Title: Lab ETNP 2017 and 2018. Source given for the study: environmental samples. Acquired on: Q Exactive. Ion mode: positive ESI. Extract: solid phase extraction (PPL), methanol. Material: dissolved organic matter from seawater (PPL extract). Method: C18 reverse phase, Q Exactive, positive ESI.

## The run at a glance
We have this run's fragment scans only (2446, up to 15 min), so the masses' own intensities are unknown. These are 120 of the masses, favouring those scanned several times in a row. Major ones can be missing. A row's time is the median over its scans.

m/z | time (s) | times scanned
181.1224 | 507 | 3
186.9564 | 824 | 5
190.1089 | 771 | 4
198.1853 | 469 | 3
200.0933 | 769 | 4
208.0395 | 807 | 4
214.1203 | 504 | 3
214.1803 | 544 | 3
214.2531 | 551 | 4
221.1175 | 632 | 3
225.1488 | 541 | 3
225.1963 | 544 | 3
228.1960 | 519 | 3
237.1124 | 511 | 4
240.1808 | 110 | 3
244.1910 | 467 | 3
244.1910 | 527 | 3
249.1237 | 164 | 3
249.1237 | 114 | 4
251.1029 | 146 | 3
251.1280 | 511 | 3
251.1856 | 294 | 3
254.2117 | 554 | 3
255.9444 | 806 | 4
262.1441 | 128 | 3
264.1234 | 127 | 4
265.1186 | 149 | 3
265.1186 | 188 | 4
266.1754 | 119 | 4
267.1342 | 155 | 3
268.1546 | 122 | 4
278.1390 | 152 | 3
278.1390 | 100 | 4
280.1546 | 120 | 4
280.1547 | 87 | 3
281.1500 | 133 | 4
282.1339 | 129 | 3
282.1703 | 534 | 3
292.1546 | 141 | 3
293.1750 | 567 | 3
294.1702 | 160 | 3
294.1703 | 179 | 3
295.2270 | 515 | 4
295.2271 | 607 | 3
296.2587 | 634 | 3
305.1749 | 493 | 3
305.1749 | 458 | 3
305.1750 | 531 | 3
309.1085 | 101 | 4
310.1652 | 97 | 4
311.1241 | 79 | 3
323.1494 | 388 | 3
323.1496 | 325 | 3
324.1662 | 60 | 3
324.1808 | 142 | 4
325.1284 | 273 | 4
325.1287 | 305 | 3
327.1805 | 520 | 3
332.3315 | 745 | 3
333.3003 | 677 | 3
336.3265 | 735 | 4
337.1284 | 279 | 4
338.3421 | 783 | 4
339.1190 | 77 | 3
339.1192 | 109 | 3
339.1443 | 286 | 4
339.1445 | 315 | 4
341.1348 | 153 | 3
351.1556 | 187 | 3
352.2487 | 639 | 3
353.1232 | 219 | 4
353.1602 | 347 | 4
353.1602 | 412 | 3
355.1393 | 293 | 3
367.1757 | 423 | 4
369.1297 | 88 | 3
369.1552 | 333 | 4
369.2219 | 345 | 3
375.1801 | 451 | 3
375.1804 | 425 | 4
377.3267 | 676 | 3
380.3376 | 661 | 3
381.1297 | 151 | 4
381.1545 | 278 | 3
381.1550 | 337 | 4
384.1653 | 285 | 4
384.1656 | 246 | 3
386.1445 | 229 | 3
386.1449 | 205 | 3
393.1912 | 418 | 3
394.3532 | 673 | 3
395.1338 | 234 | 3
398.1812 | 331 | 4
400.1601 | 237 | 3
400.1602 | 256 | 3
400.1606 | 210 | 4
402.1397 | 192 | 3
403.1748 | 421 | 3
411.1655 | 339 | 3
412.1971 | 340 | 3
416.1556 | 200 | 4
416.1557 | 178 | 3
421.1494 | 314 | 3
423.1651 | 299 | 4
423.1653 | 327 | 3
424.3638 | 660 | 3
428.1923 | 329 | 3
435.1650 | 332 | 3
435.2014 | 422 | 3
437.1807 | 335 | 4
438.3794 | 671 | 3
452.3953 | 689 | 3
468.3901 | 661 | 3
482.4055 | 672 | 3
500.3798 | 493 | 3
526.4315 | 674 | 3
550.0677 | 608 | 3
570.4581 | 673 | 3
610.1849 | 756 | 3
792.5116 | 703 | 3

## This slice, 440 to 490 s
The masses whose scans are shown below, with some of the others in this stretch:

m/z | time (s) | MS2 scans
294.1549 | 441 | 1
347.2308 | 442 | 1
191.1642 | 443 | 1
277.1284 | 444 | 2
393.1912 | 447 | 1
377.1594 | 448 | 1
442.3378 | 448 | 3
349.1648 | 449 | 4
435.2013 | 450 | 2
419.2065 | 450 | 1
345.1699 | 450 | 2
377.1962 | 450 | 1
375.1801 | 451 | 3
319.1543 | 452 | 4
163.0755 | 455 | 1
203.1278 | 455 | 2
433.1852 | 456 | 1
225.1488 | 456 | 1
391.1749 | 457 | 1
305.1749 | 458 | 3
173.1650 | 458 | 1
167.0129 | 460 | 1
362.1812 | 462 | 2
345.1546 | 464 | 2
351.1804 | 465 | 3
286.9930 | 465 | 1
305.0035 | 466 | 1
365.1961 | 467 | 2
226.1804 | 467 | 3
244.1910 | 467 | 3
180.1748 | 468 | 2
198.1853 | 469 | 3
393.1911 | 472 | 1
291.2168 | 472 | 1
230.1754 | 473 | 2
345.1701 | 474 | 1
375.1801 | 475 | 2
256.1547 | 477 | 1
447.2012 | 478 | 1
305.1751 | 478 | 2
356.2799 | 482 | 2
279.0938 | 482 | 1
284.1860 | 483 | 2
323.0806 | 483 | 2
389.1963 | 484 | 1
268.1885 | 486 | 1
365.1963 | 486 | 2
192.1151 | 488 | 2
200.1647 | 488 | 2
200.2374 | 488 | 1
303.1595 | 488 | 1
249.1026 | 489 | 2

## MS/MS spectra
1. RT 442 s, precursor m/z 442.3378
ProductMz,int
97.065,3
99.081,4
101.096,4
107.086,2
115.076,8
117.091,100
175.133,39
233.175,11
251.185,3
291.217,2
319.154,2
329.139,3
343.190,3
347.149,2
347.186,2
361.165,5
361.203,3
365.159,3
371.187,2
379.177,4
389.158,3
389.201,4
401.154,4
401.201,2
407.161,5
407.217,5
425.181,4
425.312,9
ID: [M+NH4]+ of C21H44O8, probably PPG (7), CC(O)COC(C)COC(C)COC(C)COC(C)COC(C)COC(C)CO. Estimated probability 0.73. Class: Organooxygen compounds.
Possible structures for C21H44O8 [M+NH4]+ (probability):
PPG (7), CC(O)COC(C)COC(C)COC(C)COC(C)COC(C)COC(C)CO: 0.73
CC(O)COCC(C)OCC(C)OCC(C)OCC(C)OCC(C)OCC(C)O: 0.04
something else: 0.23
Annotated peaks:
425.312 C21H45O8+ (NH3 lost)
233.175 C12H25O4+
175.133 C9H19O3+
117.091 C6H13O2+
115.076 C6H11O2+

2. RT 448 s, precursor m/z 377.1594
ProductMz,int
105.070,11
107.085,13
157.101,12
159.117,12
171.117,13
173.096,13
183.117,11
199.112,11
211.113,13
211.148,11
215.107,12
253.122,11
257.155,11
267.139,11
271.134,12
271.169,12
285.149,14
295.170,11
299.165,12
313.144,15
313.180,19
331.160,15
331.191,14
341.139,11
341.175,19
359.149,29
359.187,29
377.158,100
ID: C20H25O7+; most likely C20H24O7 as [M+H]+. No structure assigned. Estimated probability 0.88.
Annotated peaks:
377.158 C20H25O7+ (precursor)
359.149 C20H23O6+ (H2O lost)
341.139 C20H21O5+ (2 H2O lost)
313.144 C19H21O4+ (CH2O2 + H2O lost)
299.165 C19H23O3+ (CH2O4 lost)
285.149 C18H21O3+ (C2H4O4 lost)
271.169 C18H23O2+
271.134 C17H19O3+
267.139 C18H19O2+
257.155 C17H21O2+
253.122 C17H17O2+
215.107 C14H15O2+
211.148 C16H19+
211.113 C15H15O+
199.112 C14H15O+
183.117 C14H15+
173.096 C12H13O+
171.117 C13H15+
159.117 C12H15+
157.101 C12H13+
107.085 C8H11+
105.070 C8H9+

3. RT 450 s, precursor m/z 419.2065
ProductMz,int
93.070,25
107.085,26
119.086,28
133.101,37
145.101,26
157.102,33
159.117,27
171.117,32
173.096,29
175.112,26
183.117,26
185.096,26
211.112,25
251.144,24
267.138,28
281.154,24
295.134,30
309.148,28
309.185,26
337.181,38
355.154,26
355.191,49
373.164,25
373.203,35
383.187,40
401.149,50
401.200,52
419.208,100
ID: Ion formula C23H31O7+; adduct and structure open. Estimated probability 0.99.
Annotated peaks:
419.208 C23H31O7+ (precursor)
383.187 C23H27O5+ (2 H2O lost)
355.191 C22H27O4+ (CH2O2 + H2O lost)
355.154 C21H23O5+
337.181 C22H25O3+
309.185 C21H25O2+
281.154 C19H21O2+
267.138 C18H19O2+
251.144 C18H19O+
211.112 C15H15O+
185.096 C13H13O+
183.117 C14H15+
175.112 C12H15O+
173.096 C12H13O+
171.117 C13H15+
159.117 C12H15+
157.102 C12H13+
145.101 C11H13+
133.101 C10H13+
119.086 C9H11+
107.085 C8H11+
93.070 C7H9+

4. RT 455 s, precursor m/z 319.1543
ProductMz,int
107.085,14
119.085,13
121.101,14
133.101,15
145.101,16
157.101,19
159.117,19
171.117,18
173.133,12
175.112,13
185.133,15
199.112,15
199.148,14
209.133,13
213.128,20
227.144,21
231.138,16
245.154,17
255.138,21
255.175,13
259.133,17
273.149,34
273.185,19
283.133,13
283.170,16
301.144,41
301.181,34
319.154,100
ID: C18H23O5+; most likely C18H22O5 as [M+H]+. No structure assigned. Estimated probability 0.87.
Annotated peaks:
319.154 C18H23O5+ (precursor)
301.144 C18H21O4+ (H2O lost)
283.133 C18H19O3+ (2 H2O lost)
273.149 C17H21O3+ (CH2O2 lost)
259.133 C16H19O3+ (C2H4O2 lost)
255.138 C17H19O2+ (CH2O2 + H2O lost)
245.154 C16H21O2+ (C2H2O3 lost)
231.138 C15H19O2+ (C3H4O3 lost)
227.144 C16H19O+ (C2H4O4 lost)
213.128 C15H17O+
209.133 C16H17+
199.148 C15H19+
199.112 C14H15O+
185.133 C14H17+
175.112 C12H15O+
173.133 C13H17+
171.117 C13H15+
159.117 C12H15+
157.101 C12H13+
145.101 C11H13+
133.101 C10H13+
121.101 C9H13+
119.085 C9H11+
107.085 C8H11+

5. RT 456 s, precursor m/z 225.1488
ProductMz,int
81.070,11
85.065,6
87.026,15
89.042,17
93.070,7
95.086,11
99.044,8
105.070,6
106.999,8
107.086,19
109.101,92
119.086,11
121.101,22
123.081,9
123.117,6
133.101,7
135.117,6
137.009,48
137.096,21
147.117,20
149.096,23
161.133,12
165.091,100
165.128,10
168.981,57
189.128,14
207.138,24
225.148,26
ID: C13H21O3+; most likely C13H20O3 as [M+H]+. No structure assigned. Estimated probability 0.89.
Annotated peaks:
225.148 C13H21O3+ (precursor)
207.138 C13H19O2+ (H2O lost)
189.128 C13H17O+ (2 H2O lost)
165.128 C11H17O+ (C2H4O2 lost)
165.091 C10H13O2+ (C3H8O lost)
161.133 C12H17+ (CH2O2 + H2O lost)
149.096 C10H13O+ (C3H8O2 lost)
147.117 C11H15+ (C2H6O3 lost)
137.096 C9H13O+ (C4H8O2 lost)
135.117 C10H15+ (C3H6O3 lost)
133.101 C10H13+ (C3H8O3 lost)
123.117 C9H15+
123.081 C8H11O+
121.101 C9H13+
119.086 C9H11+
109.101 C8H13+
107.086 C8H11+
105.070 C8H9+
99.044 C5H7O2+
95.086 C7H11+
93.070 C7H9+
85.065 C5H9O+
81.070 C6H9+

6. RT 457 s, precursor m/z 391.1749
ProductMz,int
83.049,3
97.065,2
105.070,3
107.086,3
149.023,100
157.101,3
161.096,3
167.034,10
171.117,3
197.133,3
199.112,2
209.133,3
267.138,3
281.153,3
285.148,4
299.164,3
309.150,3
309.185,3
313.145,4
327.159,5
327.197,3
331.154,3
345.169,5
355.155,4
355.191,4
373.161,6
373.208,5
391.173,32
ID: C21H27O7+; most likely C21H26O7 as [M+H]+. No structure assigned. Estimated probability 0.82.
Annotated peaks:
391.173 C21H27O7+ (precursor)
345.169 C20H25O5+ (CH2O2 lost)
327.159 C20H23O4+ (CH2O2 + H2O lost)
313.145 C19H21O4+ (C2H6O3 lost)
167.034 C8H7O4+
149.023 C8H5O3+

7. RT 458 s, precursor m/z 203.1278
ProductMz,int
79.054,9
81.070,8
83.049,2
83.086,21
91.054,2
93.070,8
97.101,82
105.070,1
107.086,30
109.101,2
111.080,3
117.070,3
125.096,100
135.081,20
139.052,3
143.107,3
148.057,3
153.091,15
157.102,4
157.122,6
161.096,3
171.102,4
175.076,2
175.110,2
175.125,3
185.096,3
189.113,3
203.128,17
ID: Tentatively COC(=O)CCCCCCCC(=O)O or a related isomer (C10H18O4, [M+H]+). Estimated probability 0.51.
Possible structures for C10H18O4 [M+H]+ (probability):
COC(=O)CCCCCCCC(=O)O: 0.38
Sebacic acid, O=C(O)CCCCCCCCC(=O)O: 0.09
something else: 0.53
Annotated peaks:
203.128 C10H19O4+ (precursor)
171.102 C9H15O3+ (CH4O lost)
157.122 C9H17O2+ (CH2O2 lost)
153.091 C9H13O2+
135.081 C9H11O+
125.096 C8H13O+ (C2H6O3 lost)
107.086 C8H11+
97.101 C7H13+
93.070 C7H9+
83.086 C6H11+
81.070 C6H9+
79.054 C6H7+

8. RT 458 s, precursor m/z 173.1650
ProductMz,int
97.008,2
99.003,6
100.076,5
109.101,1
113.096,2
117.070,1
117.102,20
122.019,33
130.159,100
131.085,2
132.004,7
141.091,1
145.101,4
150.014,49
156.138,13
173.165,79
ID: Tentatively 1,1-dibutylurea, CCCCN(CCCC)C(N)=O (C9H20N2O, [M+H]+). Estimated probability 0.52. Class: Organic carbonic acids and derivatives.
Possible structures for C9H20N2O [M+H]+ (probability):
1,1-dibutylurea, CCCCN(CCCC)C(N)=O: 0.52
something else: 0.48
Annotated peaks:
173.165 C9H21N2O+ (precursor)
156.138 C9H18NO+ (NH3 lost)
130.159 C8H20N+ (HNCO lost)
117.102 C5H13N2O+ (C4H8 lost)
100.076 C5H10NO+ (C4H11N lost)

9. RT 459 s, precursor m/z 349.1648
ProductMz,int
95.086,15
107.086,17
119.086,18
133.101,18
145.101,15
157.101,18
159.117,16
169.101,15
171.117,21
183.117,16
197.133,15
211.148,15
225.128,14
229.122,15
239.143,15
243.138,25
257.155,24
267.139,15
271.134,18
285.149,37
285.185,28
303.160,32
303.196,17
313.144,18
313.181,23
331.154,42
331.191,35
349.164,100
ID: C19H25O6+; most likely C19H24O6 as [M+H]+. No structure assigned. Estimated probability 0.88.
Annotated peaks:
349.164 C19H25O6+ (precursor)
331.154 C19H23O5+ (H2O lost)
313.144 C19H21O4+ (2 H2O lost)
303.160 C18H23O4+ (CH2O2 lost)
285.149 C18H21O3+ (CH2O2 + H2O lost)
271.134 C17H19O3+ (C2H6O3 lost)
267.139 C18H19O2+
257.155 C17H21O2+ (C2H4O4 lost)
243.138 C16H19O2+
239.143 C17H19O+
229.122 C15H17O2+
225.128 C16H17O+
211.148 C16H19+
197.133 C15H17+
183.117 C14H15+
171.117 C13H15+
169.101 C13H13+
159.117 C12H15+
157.101 C12H13+
145.101 C11H13+
133.101 C10H13+
119.086 C9H11+
107.086 C8H11+
95.086 C7H11+

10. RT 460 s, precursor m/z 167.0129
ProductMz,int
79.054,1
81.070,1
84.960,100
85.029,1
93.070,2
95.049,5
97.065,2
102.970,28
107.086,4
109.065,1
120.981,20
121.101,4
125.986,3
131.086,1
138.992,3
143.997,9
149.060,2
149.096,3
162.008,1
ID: Likely inorganic or metal-containing ion. Estimated probability 0.80.

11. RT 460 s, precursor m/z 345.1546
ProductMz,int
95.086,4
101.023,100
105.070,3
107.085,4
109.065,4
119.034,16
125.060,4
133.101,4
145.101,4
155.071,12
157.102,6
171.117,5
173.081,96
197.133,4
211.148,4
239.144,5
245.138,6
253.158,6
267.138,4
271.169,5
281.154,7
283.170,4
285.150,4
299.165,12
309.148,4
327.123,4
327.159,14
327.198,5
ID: Tentative composition C16H25O8+. Estimated probability 0.81.
Annotated peaks:
245.138 C12H21O5+
197.133 C15H17+
173.081 C8H13O4+
171.117 C13H15+
157.102 C12H13+
155.071 C8H11O3+
145.101 C11H13+
119.034 C4H7O4+
101.023 C4H5O3+

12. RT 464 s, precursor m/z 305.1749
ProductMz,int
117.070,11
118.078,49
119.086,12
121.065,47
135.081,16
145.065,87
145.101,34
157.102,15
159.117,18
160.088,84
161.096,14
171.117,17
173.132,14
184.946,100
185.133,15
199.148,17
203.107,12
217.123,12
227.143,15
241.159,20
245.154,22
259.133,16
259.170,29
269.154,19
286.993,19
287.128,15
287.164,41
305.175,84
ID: Ion formula C18H25O4+; adduct and structure open. Estimated probability 0.99.
Annotated peaks:
305.175 C18H25O4+ (precursor)
287.164 C18H23O3+ (H2O lost)
269.154 C18H21O2+ (2 H2O lost)
259.170 C17H23O2+ (CH2O2 lost)
259.133 C16H19O3+ (C2H6O lost)
245.154 C16H21O2+ (C2H4O2 lost)
241.159 C17H21O+ (CH2O2 + H2O lost)
227.143 C16H19O+ (C2H6O3 lost)
217.123 C14H17O2+ (C4H8O2 lost)
203.107 C13H15O2+
199.148 C15H19+
185.133 C14H17+
173.132 C13H17+
171.117 C13H15+
161.096 C11H13O+
160.088 C11H12O+•
159.117 C12H15+
157.102 C12H13+
145.101 C11H13+
145.065 C10H9O+
135.081 C9H11O+
121.065 C8H9O+
119.086 C9H11+
118.078 C9H10+•
117.070 C9H9+

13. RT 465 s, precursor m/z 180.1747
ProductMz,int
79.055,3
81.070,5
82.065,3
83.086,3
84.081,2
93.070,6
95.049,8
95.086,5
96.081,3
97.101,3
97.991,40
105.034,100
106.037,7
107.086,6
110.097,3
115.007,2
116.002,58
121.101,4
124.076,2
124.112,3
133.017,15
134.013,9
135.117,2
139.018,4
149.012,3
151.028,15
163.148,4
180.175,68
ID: Tentative composition C12H22N+. This scan alone may not settle the call. Much of the strong signal is not assigned to this ion.

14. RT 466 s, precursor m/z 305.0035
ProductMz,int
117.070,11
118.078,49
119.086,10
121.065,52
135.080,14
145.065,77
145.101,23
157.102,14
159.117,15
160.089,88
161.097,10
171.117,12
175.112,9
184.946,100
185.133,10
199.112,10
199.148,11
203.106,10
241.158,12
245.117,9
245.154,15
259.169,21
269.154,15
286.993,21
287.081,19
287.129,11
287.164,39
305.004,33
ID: Precursor loses H2O to 286.993.

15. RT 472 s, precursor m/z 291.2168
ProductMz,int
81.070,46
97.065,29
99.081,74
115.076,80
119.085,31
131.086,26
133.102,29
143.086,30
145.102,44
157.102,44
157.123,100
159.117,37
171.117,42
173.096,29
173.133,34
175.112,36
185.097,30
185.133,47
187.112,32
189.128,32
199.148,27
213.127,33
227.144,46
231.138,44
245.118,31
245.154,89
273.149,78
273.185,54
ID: Tentative composition C15H31O5+. This spectrum alone may not be enough to confirm it. Estimated probability 0.73.
Possible structures for C15H30O5 [M+H]+ (probability):
C=CCOCC(C)OCC(C)OCC(C)OCC(C)O: 0.15
2-[2-[2-(2-prop-2-enoxypropoxy)propoxy]propoxy]propan-1-ol, C=CCOC(C)COC(C)COC(C)COC(C)CO: 0.05
something else: 0.80
Annotated peaks:
189.128 C13H17O+
175.112 C12H15O+
173.133 C13H17+
159.117 C12H15+
157.123 C9H17O2+
157.102 C12H13+
145.102 C11H13+
143.086 C11H11+
133.102 C10H13+
131.086 C10H11+
119.085 C9H11+
115.076 C6H11O2+
99.081 C6H11O+
97.065 C6H9O+
81.070 C6H9+

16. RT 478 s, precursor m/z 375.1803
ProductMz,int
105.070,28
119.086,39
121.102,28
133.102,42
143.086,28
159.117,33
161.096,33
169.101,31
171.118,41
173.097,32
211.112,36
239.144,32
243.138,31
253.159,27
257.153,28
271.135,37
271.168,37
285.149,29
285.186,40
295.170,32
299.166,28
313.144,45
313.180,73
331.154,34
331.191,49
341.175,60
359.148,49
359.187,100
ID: Tentative composition C21H27O6+. Estimated probability 0.79.
Annotated peaks:
359.148 C20H23O6+ (CH4 lost)
331.191 C20H27O4+ (CO2 lost)
331.154 C19H23O5+ (C2H4O lost)
313.180 C20H25O3+ (CH2O3 lost)
313.144 C19H21O4+ (C2H6O2 lost)
295.170 C20H23O2+ (CH4O4 lost)
285.186 C19H25O2+ (C2H2O4 lost)
285.149 C18H21O3+ (C3H6O3 lost)
257.153 C17H21O2+
253.159 C18H21O+
243.138 C16H19O2+
239.144 C17H19O+
211.112 C15H15O+
173.097 C12H13O+
171.118 C13H15+
169.101 C13H13+
161.096 C11H13O+
159.117 C12H15+
143.086 C11H11+
133.102 C10H13+
121.102 C9H13+
119.086 C9H11+
105.070 C8H9+

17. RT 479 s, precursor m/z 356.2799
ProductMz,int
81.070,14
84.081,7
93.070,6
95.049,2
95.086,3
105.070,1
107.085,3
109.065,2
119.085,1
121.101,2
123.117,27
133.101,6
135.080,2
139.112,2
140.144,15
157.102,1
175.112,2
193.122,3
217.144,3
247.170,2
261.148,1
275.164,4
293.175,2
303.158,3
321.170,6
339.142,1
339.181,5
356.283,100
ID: Ranked ion formulas (unconfirmed): C20H38NO4+, score 0.75. Assuming C20H38NO4+: assigned product ions: 217.144 C11H21O4+, 193.122 C12H17O2+, 175.112 C12H15O+, 157.102 C12H13+, 139.112 C9H15O+, 135.080 C9H11O+, 133.101 C10H13+, 123.117 C9H15+, 121.101 C9H13+, 119.085 C9H11+, 109.065 C7H9O+, 107.085 C8H11+, 105.070 C8H9+, 95.086 C7H11+, 95.049 C6H7O+, 93.070 C7H9+, 81.070 C6H9+.

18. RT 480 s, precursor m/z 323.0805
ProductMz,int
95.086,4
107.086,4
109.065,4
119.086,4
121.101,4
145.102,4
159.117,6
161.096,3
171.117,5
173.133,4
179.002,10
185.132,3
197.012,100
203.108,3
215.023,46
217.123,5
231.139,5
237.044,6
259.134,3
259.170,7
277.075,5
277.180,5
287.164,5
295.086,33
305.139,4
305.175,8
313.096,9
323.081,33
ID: Precursor loses CO to 295.086. Low-mass fragments fit 159.117 C12H15+.

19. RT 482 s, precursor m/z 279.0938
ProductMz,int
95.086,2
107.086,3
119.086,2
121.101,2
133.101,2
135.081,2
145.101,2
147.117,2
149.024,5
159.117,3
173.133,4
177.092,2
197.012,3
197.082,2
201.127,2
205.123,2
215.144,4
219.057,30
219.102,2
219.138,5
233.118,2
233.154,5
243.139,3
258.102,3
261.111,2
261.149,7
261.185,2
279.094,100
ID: Ion formula C18H16OP+; adduct and structure open.

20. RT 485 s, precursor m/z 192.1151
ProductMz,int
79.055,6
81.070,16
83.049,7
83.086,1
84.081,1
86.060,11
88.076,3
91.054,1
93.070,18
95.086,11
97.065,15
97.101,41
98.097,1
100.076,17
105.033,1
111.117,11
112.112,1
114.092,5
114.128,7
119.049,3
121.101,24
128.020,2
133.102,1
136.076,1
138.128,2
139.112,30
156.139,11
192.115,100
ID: C9H19ClNO+; most likely C9H18ClNO as [M+H]+. No structure assigned. Estimated probability 0.78.
Possible structures for C9H18ClNO [M+H]+ (probability):
9-chlorononanamide, NC(=O)CCCCCCCCCl: 0.44
something else: 0.56
Annotated peaks:
192.115 C9H19ClNO+ (precursor)
156.139 C9H18NO+ (HCl lost)
138.128 C9H16N+
114.128 C7H16N+ (C2H3ClO lost)
114.092 C6H12NO+ (C3H7Cl lost)
111.117 C8H15+ (CH4ClNO lost)
100.076 C5H10NO+ (C4H9Cl lost)
97.101 C7H13+ (C2H6ClNO lost)
97.065 C6H9O+
95.086 C7H11+
93.070 C7H9+
88.076 C4H10NO+
86.060 C4H8NO+
83.049 C5H7O+
81.070 C6H9+
79.055 C6H7+

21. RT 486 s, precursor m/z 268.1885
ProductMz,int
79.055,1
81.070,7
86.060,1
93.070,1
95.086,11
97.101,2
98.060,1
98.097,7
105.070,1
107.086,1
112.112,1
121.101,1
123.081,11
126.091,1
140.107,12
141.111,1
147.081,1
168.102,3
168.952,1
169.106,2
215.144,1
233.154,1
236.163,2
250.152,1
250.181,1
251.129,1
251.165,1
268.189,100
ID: Tentative composition C13H27NNaO3+. This scan alone may not settle the call. Estimated probability 0.77.
Annotated peaks:
268.189 C13H27NNaO3+ (precursor)
236.163 C12H23NNaO2+ (CH4O lost)
140.107 C8H14NO+
126.091 C7H12NO+
123.081 C8H11O+
121.101 C9H13+
112.112 C7H14N+
107.086 C8H11+
105.070 C8H9+
98.097 C6H12N+
98.060 C5H8NO+
97.101 C7H13+
95.086 C7H11+
93.070 C7H9+
86.060 C4H8NO+
81.070 C6H9+
79.055 C6H7+

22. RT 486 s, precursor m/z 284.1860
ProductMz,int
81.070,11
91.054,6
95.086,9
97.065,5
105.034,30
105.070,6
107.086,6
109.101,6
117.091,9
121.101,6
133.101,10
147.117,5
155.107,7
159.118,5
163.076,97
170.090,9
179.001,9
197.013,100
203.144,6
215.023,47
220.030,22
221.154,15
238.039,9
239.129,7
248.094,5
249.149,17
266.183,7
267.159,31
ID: C15H26NO4+; most likely C15H22O4 as [M+NH4]+. No structure assigned. Much of the strong signal is not assigned to this ion.

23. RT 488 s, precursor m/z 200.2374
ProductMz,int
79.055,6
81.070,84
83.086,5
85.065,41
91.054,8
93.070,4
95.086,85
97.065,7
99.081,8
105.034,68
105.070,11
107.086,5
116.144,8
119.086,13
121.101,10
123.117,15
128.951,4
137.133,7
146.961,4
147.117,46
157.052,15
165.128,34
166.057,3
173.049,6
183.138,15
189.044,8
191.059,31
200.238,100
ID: Tentative composition C13H30N+. Much of the strong signal is not assigned to this ion.

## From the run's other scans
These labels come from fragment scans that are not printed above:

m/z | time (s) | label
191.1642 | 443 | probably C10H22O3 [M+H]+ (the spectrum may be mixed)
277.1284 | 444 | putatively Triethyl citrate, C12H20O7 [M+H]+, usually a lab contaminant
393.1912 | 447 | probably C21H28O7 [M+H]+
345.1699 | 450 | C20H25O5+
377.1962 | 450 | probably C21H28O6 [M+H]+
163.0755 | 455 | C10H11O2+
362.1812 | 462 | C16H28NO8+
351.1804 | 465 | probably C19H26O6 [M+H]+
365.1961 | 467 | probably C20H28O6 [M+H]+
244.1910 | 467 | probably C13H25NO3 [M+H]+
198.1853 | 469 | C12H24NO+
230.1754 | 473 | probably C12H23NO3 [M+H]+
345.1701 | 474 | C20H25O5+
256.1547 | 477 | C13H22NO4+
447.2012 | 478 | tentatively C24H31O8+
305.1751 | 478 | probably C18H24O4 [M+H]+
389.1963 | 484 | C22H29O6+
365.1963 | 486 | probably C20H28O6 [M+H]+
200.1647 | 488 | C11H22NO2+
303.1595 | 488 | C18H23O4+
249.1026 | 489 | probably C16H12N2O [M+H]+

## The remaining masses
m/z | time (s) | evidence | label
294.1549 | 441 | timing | probably [M+NH4]+ of the molecule that gives 277.1284 (putatively Triethyl citrate), usually a lab contaminant
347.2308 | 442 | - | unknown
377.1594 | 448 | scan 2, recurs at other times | probably C20H24O7 [M+H]+ (perhaps background, or a peak's tail)
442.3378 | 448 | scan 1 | likely PPG (7), C21H44O8 [M+NH4]+, usually a lab contaminant
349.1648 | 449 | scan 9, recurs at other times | probably C19H24O6 [M+H]+ (perhaps background, or a peak's tail)
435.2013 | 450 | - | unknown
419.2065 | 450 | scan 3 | C23H31O7+
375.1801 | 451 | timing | probably [M+H-H2O]+ of the molecule that gives 393.1912 (C21H28O7)
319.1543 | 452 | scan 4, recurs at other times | probably C18H22O5 [M+H]+ (perhaps background, or a peak's tail)
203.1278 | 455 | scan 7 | tentatively COC(=O)CCCCCCCC(=O)O or an isomer, C10H18O4 [M+H]+
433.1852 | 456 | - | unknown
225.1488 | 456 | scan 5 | probably C13H20O3 [M+H]+
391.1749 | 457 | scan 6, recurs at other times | probably C21H26O7 [M+H]+ (perhaps background, or a peak's tail)
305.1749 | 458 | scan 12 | C18H25O4+
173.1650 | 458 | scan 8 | tentatively 1,1-dibutylurea, C9H20N2O [M+H]+
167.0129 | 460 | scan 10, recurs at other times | probably an inorganic or metal-containing ion (perhaps background, or a peak's tail)
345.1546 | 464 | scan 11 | tentatively C16H25O8+
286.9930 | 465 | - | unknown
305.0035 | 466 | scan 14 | unknown
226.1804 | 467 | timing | probably [M+H-H2O]+ of the molecule that gives 244.1910 (C13H25NO3)
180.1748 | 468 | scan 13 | tentatively C12H22N+ (the spectrum may be mixed)
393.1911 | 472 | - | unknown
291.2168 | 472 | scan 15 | tentatively C15H31O5+
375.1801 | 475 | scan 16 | tentatively C21H27O6+
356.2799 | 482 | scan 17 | unknown
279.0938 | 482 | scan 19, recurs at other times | probably C18H16OP+ (perhaps background, or a peak's tail)
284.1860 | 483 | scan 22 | probably C15H22O4 [M+NH4]+ (the spectrum may be mixed)
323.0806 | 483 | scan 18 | unknown
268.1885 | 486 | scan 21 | tentatively C13H27NNaO3+
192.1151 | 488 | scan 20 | probably C9H18ClNO [M+H]+
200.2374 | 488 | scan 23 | tentatively C13H30N+ (the spectrum may be mixed)

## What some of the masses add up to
- At 444 s, 2 masses probably come from one molecule, putatively Triethyl citrate (C12H20O7), usually a lab contaminant: 277.1284 [M+H]+ and 294.1549 [M+NH4]+.
- At 447 s, 2 masses probably come from one molecule, C21H28O7: 393.1912 [M+H]+ and 375.1801 [M+H-H2O]+.
- At 467 s, 2 masses probably come from one molecule, C13H25NO3: 244.1910 [M+H]+ and 226.1804 [M+H-H2O]+.